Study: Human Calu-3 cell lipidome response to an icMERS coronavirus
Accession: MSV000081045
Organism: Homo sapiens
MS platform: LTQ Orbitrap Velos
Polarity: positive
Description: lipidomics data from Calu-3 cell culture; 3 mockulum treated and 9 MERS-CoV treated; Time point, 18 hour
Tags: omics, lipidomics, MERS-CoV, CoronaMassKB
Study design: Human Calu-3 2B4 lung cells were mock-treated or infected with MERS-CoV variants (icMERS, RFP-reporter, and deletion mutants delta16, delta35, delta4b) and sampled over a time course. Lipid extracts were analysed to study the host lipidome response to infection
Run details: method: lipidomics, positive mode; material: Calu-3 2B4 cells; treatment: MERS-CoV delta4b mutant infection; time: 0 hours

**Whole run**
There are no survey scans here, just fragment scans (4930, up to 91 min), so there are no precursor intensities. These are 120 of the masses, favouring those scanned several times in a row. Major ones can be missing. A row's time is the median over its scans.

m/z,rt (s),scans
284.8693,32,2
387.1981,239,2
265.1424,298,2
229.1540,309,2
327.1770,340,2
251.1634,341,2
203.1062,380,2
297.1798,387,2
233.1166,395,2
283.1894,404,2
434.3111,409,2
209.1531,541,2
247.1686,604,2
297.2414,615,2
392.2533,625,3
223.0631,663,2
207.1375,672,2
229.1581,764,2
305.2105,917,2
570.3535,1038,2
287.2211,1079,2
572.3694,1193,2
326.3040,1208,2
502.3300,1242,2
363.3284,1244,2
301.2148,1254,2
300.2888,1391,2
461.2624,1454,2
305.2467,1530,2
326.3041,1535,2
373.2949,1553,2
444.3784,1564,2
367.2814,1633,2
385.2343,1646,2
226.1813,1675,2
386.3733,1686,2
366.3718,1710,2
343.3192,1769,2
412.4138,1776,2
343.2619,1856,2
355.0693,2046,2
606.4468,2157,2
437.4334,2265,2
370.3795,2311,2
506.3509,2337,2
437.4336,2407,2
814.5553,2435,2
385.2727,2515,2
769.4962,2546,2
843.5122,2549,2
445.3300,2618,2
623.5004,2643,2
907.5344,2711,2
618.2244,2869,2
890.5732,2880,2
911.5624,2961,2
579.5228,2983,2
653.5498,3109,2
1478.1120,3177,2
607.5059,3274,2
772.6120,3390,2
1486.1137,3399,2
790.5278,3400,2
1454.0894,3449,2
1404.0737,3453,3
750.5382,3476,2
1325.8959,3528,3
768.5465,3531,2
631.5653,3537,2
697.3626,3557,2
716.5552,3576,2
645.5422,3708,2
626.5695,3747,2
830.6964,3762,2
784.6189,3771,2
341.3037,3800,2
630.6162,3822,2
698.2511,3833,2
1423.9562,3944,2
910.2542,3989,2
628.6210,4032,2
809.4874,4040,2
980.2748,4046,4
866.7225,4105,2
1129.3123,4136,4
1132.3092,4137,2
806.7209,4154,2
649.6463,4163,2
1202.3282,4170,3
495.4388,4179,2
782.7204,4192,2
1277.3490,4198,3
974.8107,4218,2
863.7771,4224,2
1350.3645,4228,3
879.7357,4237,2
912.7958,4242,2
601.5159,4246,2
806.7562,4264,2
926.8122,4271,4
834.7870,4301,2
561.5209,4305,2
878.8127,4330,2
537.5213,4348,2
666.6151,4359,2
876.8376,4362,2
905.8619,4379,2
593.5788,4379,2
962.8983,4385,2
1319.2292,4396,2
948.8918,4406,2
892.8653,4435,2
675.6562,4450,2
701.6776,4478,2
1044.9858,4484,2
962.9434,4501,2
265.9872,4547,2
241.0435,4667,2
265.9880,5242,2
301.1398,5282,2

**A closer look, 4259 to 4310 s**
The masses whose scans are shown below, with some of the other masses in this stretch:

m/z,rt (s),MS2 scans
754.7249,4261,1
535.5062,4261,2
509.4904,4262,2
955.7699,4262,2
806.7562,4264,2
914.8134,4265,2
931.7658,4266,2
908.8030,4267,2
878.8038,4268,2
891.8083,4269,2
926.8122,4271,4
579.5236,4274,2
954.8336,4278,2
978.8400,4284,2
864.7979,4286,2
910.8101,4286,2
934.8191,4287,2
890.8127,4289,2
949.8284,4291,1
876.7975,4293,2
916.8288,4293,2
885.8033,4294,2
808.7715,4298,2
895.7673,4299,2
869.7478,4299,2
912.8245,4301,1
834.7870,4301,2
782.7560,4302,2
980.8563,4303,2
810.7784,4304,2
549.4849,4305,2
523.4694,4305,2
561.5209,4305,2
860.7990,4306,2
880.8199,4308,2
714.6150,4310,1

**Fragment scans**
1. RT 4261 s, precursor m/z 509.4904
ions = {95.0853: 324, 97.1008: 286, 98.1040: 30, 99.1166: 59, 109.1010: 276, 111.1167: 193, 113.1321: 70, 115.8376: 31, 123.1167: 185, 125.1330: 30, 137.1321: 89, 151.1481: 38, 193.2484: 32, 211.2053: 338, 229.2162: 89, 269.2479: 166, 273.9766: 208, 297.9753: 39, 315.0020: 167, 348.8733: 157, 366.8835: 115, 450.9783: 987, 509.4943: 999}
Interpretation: Low-mass fragments fit 123.1167 C9H15+, 111.1167 C8H15+, 109.1010 C8H13+, 97.1008 C7H13+, 95.0853 C7H11+.

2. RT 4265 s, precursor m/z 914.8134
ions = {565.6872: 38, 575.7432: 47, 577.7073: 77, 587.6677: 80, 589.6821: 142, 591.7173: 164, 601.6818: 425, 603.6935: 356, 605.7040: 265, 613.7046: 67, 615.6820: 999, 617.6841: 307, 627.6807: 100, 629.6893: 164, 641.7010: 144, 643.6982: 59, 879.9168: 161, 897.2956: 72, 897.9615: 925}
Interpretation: Composition C58H108NO6+; not identified further. A better scan would help confirm this.

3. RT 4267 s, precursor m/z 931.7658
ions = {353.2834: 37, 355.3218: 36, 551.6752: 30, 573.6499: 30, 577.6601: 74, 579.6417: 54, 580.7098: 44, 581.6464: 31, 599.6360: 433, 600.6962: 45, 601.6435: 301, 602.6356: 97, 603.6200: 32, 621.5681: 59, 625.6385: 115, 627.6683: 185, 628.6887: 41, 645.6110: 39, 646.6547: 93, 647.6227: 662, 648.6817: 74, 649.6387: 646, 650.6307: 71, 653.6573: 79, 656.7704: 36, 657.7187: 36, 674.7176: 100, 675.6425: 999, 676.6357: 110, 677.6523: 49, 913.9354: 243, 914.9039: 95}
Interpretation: Composition C59H104NaO6+; not identified further. A better scan would help confirm this.

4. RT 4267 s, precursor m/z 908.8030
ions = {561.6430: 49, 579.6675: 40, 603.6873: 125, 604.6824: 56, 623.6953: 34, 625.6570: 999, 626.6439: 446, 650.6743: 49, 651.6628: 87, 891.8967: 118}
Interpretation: Tentative composition C59H106NO5+. Another ion of the same compound would help confirm this.

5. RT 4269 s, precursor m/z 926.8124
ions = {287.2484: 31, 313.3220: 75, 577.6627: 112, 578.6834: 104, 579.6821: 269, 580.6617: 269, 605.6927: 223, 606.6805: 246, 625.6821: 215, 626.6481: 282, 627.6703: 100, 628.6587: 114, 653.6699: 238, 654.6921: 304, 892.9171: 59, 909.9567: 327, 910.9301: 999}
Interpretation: Tentative composition C59H108NO6+.

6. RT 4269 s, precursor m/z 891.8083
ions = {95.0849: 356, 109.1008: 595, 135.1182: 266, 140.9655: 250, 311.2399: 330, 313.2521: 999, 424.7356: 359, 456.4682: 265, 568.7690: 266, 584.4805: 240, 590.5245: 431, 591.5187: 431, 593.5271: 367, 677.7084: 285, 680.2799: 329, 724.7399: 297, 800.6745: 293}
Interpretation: Tentative composition C55H107N2O6+. Another ion of the same compound would help confirm this.

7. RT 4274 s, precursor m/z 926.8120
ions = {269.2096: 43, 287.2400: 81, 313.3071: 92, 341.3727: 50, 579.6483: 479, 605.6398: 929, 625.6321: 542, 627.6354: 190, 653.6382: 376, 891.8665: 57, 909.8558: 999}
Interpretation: Tentative composition C59H108NO6+.

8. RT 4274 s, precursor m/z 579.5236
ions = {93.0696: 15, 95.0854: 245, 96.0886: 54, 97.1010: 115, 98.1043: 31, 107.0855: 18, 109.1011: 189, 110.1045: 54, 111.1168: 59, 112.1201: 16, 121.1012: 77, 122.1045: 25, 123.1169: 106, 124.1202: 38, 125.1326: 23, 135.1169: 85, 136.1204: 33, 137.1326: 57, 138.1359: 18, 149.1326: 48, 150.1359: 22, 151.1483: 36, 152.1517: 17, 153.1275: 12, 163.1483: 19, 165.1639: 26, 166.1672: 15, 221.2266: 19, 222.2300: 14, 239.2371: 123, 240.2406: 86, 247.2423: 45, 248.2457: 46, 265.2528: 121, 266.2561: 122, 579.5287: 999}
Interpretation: Candidate ion formulas, none certain: C39H67N2O+, score 0.09. Low-mass fragments fit 135.1169 C10H15+, 123.1169 C9H15+, 109.1011 C8H13+, 97.1010 C7H13+, 95.0854 C7H11+.

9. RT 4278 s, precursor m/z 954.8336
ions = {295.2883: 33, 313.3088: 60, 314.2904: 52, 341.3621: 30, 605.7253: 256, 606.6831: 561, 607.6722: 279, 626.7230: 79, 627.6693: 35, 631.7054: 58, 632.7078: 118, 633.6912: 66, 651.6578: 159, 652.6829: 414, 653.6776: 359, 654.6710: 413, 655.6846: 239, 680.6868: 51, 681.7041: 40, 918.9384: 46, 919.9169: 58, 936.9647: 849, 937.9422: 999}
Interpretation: Tentative composition C61H110NO6+. The selected precursor is its M+2 isotope peak.

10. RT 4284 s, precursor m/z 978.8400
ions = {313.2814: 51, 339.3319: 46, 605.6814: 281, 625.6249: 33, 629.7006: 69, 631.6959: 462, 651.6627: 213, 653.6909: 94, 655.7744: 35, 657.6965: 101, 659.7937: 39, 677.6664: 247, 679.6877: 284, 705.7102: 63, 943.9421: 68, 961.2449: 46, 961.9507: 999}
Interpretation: Composition C63H112NO6+; not identified further. A better scan would help confirm this.

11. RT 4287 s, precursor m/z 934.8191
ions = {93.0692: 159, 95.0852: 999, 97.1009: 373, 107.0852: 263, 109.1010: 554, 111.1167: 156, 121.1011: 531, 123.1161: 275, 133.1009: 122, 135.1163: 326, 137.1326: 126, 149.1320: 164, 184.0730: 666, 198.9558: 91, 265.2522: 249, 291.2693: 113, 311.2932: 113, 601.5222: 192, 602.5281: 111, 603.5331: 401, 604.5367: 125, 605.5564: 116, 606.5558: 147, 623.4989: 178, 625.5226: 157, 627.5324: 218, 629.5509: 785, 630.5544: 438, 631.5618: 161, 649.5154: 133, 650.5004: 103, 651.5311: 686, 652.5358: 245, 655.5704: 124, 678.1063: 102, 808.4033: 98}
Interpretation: Low-mass fragments fit 135.1163 C10H15+, 121.1011 C9H13+, 109.1010 C8H13+, 97.1009 C7H13+, 95.0852 C7H11+.

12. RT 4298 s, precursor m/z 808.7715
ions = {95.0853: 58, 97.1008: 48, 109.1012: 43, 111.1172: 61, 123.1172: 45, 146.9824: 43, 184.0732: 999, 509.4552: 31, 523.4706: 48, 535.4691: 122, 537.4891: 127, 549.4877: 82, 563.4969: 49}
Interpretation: Low-mass fragments fit 111.1172 C8H15+, 95.0853 C7H11+.

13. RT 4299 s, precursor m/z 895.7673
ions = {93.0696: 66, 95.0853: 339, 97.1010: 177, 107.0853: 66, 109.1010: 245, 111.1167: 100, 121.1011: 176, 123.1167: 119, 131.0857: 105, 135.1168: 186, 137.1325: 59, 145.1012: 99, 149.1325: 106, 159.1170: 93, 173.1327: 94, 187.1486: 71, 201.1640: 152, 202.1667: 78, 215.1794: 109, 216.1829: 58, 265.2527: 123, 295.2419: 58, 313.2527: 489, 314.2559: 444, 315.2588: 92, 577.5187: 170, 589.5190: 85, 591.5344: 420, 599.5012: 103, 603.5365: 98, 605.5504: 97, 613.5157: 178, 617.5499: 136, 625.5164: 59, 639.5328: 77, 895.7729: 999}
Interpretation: Tentative composition C56H104NaO6+.

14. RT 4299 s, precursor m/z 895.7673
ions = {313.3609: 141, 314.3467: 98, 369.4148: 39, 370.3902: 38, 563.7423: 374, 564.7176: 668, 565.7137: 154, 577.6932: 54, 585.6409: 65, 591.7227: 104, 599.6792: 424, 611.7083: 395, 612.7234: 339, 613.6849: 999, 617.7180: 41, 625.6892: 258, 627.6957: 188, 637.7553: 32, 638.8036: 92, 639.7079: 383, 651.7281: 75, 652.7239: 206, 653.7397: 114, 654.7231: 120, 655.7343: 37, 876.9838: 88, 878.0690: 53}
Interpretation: Composition C56H104NaO6+; not identified further. A better scan would help confirm this.

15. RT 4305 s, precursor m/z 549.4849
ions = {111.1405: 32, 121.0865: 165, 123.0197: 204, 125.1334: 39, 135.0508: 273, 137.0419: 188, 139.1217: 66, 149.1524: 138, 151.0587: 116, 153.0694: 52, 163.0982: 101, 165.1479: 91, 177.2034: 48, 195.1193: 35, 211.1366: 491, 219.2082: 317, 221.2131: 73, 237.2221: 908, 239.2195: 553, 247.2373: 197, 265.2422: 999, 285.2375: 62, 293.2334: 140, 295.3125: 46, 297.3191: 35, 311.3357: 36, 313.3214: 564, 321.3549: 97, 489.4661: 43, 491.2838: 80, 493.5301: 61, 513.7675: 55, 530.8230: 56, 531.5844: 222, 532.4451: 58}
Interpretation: Tentative composition C35H65O4+. Some main peaks are unassigned, so the spectrum may be mixed.

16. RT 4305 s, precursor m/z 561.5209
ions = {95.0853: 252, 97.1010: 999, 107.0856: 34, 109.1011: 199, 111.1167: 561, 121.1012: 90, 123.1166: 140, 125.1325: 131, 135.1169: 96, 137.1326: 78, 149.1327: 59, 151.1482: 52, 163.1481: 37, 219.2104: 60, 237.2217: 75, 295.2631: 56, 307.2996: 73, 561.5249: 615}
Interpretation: Candidate ion formulas, none certain: C37H69O3+, score 0.83. Assuming C37H69O3+: fragments: 111.1167 C8H15+, 109.1011 C8H13+, 97.1010 C7H13+, 95.0853 C7H11+.

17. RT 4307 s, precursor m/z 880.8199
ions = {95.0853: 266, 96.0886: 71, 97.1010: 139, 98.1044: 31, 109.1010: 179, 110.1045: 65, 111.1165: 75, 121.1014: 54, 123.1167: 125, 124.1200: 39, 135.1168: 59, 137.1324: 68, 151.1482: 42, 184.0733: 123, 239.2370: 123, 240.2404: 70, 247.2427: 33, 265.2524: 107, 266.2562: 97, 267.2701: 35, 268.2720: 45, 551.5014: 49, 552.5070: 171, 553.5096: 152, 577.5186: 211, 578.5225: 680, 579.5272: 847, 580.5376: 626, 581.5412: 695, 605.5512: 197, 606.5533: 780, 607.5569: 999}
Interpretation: Tentative composition C55H108NO6+. The selected precursor is its M+2 isotope peak.

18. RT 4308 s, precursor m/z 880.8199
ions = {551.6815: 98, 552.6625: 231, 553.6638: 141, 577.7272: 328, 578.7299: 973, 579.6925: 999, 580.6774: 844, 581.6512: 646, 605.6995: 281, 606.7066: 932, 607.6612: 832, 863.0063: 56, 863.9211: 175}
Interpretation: Tentative composition C55H108NO6+. The selected precursor is its M+2 isotope peak.

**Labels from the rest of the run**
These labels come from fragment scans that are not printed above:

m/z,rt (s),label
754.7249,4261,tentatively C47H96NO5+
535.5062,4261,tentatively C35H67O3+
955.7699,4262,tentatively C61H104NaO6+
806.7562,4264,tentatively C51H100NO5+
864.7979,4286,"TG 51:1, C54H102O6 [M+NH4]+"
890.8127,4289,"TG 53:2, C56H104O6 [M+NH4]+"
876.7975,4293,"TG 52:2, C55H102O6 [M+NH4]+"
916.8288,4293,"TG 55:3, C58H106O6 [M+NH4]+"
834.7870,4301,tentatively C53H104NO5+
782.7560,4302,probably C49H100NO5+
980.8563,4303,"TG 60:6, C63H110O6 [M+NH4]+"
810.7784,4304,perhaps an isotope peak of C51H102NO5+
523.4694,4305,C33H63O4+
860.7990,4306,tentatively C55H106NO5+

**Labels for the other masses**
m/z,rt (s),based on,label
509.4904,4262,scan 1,unlabelled
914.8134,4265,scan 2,probably C58H108NO6+
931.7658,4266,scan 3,probably C59H104NaO6+
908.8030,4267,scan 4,tentatively C59H106NO5+
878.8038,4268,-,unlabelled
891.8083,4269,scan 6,tentatively C55H107N2O6+
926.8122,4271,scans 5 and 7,tentatively C59H108NO6+
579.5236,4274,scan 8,unlabelled
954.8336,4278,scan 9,perhaps an isotope peak of C61H110NO6+
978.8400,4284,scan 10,probably C63H112NO6+
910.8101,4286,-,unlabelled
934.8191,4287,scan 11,unlabelled
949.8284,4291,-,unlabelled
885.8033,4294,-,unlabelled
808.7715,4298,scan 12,unlabelled
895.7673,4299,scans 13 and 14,tentatively C56H104NaO6+
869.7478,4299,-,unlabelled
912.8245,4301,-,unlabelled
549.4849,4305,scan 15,tentatively C35H65O4+ (the spectrum may be mixed)
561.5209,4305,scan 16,unlabelled
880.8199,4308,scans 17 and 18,perhaps an isotope peak of C55H108NO6+
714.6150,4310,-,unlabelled